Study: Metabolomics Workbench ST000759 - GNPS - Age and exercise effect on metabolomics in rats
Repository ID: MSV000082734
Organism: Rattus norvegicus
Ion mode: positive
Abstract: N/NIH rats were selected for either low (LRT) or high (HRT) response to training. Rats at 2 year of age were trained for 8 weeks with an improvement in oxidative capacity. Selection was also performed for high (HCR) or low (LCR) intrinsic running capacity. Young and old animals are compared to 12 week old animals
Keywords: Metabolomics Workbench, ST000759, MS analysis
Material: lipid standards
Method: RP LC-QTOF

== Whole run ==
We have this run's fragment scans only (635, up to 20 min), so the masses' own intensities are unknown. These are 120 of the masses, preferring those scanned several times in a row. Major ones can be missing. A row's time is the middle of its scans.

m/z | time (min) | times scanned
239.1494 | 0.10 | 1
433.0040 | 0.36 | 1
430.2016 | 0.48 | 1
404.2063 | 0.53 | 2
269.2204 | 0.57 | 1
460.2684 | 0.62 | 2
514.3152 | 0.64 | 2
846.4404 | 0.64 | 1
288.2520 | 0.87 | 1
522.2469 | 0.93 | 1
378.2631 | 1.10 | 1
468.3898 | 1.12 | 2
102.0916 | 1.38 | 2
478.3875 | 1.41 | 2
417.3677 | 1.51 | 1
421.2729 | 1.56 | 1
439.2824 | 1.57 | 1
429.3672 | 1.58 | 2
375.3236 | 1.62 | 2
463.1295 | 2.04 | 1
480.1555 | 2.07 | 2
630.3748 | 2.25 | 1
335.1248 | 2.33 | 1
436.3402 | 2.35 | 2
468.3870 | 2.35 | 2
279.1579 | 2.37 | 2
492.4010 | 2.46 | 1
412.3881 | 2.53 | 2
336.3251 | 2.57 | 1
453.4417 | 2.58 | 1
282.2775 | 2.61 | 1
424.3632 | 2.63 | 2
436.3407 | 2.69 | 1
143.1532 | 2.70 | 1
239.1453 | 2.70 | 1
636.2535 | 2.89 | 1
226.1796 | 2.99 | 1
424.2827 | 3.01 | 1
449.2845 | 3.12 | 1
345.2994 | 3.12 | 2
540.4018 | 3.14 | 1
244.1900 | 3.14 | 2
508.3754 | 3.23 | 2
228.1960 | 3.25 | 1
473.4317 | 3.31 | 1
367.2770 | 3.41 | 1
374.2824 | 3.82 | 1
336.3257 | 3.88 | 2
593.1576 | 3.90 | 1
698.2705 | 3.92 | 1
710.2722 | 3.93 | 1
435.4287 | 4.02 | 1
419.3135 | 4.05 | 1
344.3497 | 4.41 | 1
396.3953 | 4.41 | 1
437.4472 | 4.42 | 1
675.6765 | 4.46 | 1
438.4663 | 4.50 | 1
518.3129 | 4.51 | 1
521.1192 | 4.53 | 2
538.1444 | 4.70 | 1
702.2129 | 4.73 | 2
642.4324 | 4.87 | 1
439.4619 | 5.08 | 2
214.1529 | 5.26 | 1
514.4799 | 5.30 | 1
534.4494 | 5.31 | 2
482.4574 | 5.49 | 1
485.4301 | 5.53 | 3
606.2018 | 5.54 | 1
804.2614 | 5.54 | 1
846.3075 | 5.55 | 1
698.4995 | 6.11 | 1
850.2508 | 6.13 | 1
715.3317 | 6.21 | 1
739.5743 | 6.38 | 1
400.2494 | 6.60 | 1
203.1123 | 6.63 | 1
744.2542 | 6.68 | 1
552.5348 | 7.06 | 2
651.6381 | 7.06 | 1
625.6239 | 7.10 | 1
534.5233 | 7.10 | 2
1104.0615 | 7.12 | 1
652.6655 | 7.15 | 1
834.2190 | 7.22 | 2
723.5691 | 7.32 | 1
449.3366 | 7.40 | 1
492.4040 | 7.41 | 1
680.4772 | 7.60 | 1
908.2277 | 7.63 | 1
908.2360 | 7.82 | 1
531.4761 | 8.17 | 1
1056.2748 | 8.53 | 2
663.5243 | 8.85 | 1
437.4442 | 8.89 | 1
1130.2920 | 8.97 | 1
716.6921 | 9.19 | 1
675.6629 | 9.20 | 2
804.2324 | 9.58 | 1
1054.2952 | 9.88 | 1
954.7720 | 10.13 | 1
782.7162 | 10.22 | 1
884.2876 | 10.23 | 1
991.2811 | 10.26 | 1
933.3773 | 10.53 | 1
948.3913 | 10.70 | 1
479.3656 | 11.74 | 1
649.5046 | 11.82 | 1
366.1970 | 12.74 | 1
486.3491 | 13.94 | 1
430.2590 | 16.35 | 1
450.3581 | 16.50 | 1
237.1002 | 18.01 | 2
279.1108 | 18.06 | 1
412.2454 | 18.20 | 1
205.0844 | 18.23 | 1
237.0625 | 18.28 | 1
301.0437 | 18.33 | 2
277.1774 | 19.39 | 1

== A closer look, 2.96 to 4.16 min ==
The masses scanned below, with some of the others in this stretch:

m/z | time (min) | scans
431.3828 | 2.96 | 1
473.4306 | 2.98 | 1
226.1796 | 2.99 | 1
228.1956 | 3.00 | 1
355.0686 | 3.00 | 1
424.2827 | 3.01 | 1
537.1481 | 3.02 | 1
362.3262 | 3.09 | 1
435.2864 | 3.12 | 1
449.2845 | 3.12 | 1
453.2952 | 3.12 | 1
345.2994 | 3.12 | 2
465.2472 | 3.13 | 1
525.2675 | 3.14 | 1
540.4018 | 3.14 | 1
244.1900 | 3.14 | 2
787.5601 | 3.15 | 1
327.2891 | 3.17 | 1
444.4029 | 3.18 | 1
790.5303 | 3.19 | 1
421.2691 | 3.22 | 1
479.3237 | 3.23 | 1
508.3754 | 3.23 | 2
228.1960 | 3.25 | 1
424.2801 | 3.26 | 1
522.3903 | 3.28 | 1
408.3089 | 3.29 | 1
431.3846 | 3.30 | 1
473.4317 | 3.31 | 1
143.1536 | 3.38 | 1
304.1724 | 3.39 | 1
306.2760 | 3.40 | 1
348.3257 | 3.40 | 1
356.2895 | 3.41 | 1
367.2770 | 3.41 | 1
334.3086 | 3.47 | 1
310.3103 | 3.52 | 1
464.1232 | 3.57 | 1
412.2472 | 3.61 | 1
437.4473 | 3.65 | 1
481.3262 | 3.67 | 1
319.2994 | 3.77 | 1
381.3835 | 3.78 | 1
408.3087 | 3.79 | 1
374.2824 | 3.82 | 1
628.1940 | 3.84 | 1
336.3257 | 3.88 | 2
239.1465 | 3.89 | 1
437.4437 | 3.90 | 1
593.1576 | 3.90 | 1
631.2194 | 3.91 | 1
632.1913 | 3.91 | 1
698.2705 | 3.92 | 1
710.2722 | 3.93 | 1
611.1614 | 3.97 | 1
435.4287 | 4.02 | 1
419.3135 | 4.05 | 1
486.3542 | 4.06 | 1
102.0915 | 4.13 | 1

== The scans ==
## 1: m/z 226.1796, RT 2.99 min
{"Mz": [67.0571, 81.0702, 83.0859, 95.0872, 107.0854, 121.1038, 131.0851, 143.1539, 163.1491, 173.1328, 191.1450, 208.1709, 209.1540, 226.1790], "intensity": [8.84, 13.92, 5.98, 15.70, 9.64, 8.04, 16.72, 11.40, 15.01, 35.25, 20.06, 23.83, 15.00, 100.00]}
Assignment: Composition C13H24NO2+; not identified further.
Peaks: 226.1790: precursor; 209.1540: C13H21O2+ loss of NH3; 208.1709: C13H22NO+ loss of H2O; 191.1450: C13H19O+ loss of H2O + NH3; 173.1328: C13H17+ loss of 2 H2O + NH3; 163.1491: C12H19+ loss of CH5NO2; 131.0851: C10H11+; 107.0854: C8H11+; 95.0872: C7H11+; 83.0859: C6H11+; 81.0702: C6H9+

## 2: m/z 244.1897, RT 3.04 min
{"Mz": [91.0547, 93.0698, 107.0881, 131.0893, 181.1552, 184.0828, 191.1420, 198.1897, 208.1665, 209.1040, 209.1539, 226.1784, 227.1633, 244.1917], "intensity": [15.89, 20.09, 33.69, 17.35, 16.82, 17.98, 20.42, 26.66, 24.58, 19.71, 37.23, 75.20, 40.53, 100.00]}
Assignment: Composition C13H26NO3+; not identified further.
Peaks: 244.1917: precursor; 227.1633: C13H23O3+ loss of NH3; 226.1784: C13H24NO2+ loss of H2O; 209.1539: C13H21O2+ loss of H2O + NH3; 191.1420: C13H19O+ loss of 2 H2O + NH3; 93.0698: C7H9+; 91.0547: C7H7+

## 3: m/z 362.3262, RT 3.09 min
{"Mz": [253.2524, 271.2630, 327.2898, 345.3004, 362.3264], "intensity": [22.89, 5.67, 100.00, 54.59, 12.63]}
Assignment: Probably MG 17:0, C20H40O4, as [M+NH4]+.
Peaks: 362.3264: precursor; 345.3004: C20H41O4+ loss of NH3; 327.2898: C20H39O3+ loss of H2O + NH3; 271.2630: C17H35O2+ loss of C3H9NO2; 253.2524: C17H33O+

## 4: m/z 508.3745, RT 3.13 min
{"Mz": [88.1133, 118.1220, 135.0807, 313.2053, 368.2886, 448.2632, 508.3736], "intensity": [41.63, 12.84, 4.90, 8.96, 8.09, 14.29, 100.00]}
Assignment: Low-mass fragments fit 118.1220 C6H16NO+, 88.1133 C5H14N+.

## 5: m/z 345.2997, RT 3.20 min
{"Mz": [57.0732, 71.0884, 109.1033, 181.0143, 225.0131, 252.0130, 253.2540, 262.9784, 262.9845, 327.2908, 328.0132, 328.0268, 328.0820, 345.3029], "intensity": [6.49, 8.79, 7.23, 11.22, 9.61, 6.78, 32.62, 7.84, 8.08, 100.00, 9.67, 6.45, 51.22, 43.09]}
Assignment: Appears at about the same time as scan 3, and the two masses fit one molecule, C20H40O4, as [M+NH4]+ there and [M+H]+ here. The ion is then C20H41O4+.
Peaks: 345.3029: precursor; 327.2908: C20H39O3+ loss of H2O; 253.2540: C17H33O+ loss of C3H8O3

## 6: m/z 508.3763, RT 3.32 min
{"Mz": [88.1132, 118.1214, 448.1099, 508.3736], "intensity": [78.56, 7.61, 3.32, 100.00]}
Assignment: Low-mass fragments fit 118.1214 C6H16NO+, 88.1132 C5H14N+.

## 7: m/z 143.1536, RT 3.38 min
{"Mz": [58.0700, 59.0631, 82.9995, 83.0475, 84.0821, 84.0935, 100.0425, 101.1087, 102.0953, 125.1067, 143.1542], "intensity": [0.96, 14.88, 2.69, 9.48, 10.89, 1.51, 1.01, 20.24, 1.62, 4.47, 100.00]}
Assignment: Likely formula C8H18N2 ([M+H]+, ion C8H19N2+).

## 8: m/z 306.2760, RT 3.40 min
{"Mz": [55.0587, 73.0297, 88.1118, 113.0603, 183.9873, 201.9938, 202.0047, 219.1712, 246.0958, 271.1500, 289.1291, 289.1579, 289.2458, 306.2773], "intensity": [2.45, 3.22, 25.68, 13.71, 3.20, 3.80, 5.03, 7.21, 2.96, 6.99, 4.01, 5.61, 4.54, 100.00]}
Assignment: Ion formula probably C20H36NO+. This scan alone may not settle the call.

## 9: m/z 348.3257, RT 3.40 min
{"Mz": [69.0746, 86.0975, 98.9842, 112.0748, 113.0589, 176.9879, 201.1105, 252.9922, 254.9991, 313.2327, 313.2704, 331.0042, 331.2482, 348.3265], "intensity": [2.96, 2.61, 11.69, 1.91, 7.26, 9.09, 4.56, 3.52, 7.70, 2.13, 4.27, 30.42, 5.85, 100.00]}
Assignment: Low-mass fragments fit 86.0975 C5H12N+.

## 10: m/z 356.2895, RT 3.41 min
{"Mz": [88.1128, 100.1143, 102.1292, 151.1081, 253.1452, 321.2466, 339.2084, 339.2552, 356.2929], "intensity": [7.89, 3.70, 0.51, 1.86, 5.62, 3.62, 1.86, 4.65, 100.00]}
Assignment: Ion formula probably C22H39NNaO+. This ion alone may not settle the call.

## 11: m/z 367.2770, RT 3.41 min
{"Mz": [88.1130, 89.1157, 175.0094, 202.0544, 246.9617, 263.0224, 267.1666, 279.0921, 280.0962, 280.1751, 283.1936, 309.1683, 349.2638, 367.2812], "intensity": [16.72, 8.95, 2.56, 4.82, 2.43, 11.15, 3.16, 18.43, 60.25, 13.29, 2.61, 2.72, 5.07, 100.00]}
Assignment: Ion formula probably C20H40NaO4+. This ion alone may not settle the call.

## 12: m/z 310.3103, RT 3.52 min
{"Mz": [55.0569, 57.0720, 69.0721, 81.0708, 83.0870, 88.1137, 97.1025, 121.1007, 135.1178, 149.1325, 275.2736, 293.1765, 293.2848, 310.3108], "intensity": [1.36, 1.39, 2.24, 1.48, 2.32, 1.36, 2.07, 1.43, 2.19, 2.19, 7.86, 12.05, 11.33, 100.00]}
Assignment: Composition C20H40NO+; not identified further.
Peaks: 310.3108: precursor; 293.2848: C20H37O+ loss of NH3; 275.2736: C20H35+ loss of H2O + NH3; 149.1325: C11H17+; 135.1178: C10H15+; 121.1007: C9H13+; 97.1025: C7H13+; 88.1137: C5H14N+; 83.0870: C6H11+; 81.0708: C6H9+

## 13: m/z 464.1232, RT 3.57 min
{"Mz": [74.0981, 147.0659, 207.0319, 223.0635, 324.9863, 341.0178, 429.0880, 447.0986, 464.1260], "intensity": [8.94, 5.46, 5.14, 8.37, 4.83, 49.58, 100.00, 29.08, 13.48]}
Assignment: Likely siloxane background ion.

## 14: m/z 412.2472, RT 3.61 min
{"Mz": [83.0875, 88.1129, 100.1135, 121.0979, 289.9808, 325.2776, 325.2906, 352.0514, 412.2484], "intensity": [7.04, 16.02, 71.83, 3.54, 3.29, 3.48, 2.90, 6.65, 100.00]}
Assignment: Tentative formulas, best first: C25H34NO4+ 0.13. Low-mass fragments fit 100.1135 C6H14N+, 88.1129 C5H14N+, 83.0875 C6H11+.

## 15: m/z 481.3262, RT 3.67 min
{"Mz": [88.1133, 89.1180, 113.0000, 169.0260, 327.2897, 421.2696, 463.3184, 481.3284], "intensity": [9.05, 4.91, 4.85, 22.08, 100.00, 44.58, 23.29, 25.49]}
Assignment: Tentative formulas, best first: C26H45N2O6+ 0.71. If right, neutral C26H44N2O6, [M+H]+. Under C26H45N2O6+: fragment formulas: 463.3184 C26H43N2O5+, 421.2696 C23H37N2O5+, 327.2897 C20H39O3+, 169.0260 C6H5N2O4+, 113.0000 C3HN2O3+, 88.1133 C5H14N+. Mass differences fit H2O to 463.3184.

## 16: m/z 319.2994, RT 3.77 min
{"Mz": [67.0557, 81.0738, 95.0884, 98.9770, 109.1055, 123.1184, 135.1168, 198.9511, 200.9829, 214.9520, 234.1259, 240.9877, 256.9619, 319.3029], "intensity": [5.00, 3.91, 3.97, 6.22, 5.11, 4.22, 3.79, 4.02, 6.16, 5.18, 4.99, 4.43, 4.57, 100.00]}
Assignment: Composition C22H39O+; not identified further. This ion alone may not settle the call.

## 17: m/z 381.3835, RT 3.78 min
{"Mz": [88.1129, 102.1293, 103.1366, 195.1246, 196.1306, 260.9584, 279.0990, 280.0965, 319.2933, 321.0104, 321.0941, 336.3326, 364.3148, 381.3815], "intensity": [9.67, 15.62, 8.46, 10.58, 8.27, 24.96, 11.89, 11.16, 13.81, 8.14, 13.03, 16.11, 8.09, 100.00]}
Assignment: Low-mass fragments fit 102.1293 C6H16N+, 88.1129 C5H14N+.

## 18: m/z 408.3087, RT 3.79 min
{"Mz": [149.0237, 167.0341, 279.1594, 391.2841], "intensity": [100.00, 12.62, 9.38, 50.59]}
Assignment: Likely formula C24H38O4 ([M+NH4]+, ion C24H42NO4+).
Peaks: 391.2841: C24H39O4+ loss of NH3; 279.1594: C16H23O4+; 167.0341: C8H7O4+; 149.0237: C8H5O3+
Candidates for C24H38O4 [M+NH4]+, with the chance of each: Bis(2-ethylhexyl) terephthalate, CCCCC(CC)COC(=O)c1ccc(C(=O)OCC(CC)CCCC)cc1 0.43; bis(2-ethylhexyl) benzene-1,3-dicarboxylate, CCCCC(CC)COC(=O)c1cccc(C(=O)OCC(CC)CCCC)c1 0.05; none of these 0.52

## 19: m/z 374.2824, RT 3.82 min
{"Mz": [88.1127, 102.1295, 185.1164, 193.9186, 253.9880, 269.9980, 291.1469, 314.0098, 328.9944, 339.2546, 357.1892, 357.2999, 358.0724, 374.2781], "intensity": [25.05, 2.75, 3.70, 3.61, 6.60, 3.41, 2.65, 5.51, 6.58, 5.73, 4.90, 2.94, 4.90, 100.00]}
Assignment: Low-mass fragments fit 102.1295 C6H16N+, 88.1127 C5H14N+.

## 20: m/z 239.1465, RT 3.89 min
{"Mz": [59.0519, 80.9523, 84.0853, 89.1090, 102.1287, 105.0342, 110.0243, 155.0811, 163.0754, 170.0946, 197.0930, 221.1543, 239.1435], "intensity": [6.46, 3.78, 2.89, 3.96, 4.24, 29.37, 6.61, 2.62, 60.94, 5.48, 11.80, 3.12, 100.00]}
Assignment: Low-mass fragments fit 102.1287 C6H16N+, 89.1090 C4H13N2+.

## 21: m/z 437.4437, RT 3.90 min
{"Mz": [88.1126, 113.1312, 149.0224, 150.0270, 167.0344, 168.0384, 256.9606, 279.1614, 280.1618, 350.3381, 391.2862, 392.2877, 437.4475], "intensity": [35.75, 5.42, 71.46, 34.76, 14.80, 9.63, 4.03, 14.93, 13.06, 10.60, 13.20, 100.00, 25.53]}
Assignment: Low-mass fragments fit 113.1312 C8H17+, 88.1126 C5H14N+.

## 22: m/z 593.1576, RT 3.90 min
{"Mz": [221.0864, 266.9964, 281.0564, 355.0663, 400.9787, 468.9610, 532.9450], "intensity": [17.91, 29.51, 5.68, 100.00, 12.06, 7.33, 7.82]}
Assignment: Likely siloxane background ion.

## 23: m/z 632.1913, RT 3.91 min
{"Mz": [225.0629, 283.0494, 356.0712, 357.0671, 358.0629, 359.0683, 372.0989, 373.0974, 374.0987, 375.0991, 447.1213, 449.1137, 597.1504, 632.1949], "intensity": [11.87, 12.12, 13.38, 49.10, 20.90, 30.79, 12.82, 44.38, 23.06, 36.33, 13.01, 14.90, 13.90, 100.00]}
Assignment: Tentative formulas, best first: C25H34N3O16+ 0.19.

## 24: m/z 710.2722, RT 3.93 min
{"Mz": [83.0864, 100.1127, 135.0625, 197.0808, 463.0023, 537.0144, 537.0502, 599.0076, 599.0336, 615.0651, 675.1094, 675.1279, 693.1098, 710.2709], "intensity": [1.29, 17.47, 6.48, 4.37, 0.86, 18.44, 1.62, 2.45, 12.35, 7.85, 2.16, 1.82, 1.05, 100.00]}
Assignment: Low-mass fragments fit 100.1127 C6H14N+, 83.0864 C6H11+.

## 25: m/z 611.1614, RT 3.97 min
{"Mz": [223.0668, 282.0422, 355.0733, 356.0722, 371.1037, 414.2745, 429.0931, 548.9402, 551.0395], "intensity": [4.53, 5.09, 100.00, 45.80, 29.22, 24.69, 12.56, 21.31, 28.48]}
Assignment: Likely siloxane background ion. This scan alone may not settle the call.

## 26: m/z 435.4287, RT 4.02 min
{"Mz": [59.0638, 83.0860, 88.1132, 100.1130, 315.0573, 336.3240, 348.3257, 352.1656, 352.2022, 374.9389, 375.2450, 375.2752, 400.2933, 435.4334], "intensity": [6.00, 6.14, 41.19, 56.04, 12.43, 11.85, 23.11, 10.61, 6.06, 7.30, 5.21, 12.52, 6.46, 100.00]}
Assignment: Ion formula probably C28H55N2O+. This scan alone may not settle the call.
Peaks: 435.4334: precursor; 348.3257: C23H42NO+ loss of C5H13N; 336.3240: C22H42NO+ loss of C6H13N; 100.1130: C6H14N+; 88.1132: C5H14N+; 83.0860: C6H11+

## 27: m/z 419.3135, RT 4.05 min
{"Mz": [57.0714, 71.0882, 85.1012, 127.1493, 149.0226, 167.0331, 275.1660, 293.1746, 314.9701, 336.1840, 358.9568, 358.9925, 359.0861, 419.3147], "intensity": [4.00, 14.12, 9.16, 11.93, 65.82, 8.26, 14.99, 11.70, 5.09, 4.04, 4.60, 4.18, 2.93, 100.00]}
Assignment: Likely Diisononyl phthalate, CC(C)CCCCCCOC(=O)c1ccccc1C(=O)OCCCCCCC(C)C or a close isomer (C26H42O4, [M+H]+). This scan alone may not settle the call.
Peaks: 419.3147: precursor; 293.1746: C17H25O4+; 275.1660: C17H23O3+; 167.0331: C8H7O4+; 149.0226: C8H5O3+; 127.1493: C9H19+; 85.1012: C6H13+; 57.0714: C4H9+

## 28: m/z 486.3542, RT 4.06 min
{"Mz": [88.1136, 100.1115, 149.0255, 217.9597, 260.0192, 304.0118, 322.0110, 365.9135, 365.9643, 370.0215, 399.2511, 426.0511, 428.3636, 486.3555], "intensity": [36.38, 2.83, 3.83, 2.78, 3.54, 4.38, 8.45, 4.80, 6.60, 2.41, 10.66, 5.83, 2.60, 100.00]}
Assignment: Ion formula probably C28H49NNaO4+. This ion alone may not settle the call.
Peaks: 486.3555: precursor; 399.2511: C23H36NaO4+ loss of C5H13N; 100.1115: C6H14N+; 88.1136: C5H14N+

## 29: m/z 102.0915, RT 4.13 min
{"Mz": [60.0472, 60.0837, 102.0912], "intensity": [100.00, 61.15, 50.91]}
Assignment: Ion formula probably C5H12NO+.

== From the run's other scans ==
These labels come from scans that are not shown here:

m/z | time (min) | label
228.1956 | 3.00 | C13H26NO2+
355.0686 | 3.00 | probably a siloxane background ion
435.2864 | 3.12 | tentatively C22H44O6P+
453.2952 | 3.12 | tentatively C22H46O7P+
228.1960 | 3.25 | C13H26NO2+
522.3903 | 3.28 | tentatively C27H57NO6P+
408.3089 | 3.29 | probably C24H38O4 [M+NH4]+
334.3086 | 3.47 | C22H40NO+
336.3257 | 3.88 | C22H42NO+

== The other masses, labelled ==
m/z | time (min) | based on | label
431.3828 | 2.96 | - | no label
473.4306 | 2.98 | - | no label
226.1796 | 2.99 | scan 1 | C13H24NO2+
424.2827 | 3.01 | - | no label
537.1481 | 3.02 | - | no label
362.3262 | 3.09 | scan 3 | likely MG 17:0, C20H40O4 [M+NH4]+
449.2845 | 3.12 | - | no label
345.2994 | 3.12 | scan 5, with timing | probably [M+H]+ of the molecule that gives 362.3262 (likely MG 17:0)
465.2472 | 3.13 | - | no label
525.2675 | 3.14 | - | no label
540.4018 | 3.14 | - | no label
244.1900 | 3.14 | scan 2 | C13H26NO3+
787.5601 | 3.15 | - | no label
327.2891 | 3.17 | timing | probably [M+H-H2O]+ of the molecule that gives 362.3262 (likely MG 17:0)
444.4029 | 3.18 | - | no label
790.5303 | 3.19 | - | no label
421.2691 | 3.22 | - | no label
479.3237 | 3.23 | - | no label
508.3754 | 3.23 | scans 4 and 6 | no label
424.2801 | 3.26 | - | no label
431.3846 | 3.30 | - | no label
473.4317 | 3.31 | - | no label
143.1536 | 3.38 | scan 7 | probably C8H18N2 [M+H]+
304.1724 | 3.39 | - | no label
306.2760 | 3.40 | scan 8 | tentatively C20H36NO+
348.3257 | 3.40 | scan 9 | no label
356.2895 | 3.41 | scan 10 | tentatively C22H39NNaO+
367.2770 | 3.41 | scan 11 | tentatively C20H40NaO4+
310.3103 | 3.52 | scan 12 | C20H40NO+
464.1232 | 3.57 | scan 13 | probably a siloxane background ion
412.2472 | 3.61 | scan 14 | no label
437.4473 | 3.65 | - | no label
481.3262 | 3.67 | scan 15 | no label
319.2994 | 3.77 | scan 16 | probably C22H39O+
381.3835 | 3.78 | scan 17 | no label
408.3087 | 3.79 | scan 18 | probably C24H38O4 [M+NH4]+
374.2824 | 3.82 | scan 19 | no label
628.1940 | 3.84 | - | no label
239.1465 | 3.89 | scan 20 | no label
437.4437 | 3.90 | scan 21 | no label
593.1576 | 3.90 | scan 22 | probably a siloxane background ion
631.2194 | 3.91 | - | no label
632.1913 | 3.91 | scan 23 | no label
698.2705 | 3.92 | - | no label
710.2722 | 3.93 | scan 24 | no label
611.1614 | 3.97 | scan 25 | probably a siloxane background ion
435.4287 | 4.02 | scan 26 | tentatively C28H55N2O+
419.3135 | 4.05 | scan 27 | likely Diisononyl phthalate or an isomer, C26H42O4 [M+H]+, usually a lab contaminant
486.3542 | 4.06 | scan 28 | tentatively C28H49NNaO4+
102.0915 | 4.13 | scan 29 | tentatively C5H12NO+

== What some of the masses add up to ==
- At 3.09 min, 3 masses probably come from one molecule, likely MG 17:0 (C20H40O4): 362.3262 [M+NH4]+, 345.2994 [M+H]+ and 327.2891 [M+H-H2O]+.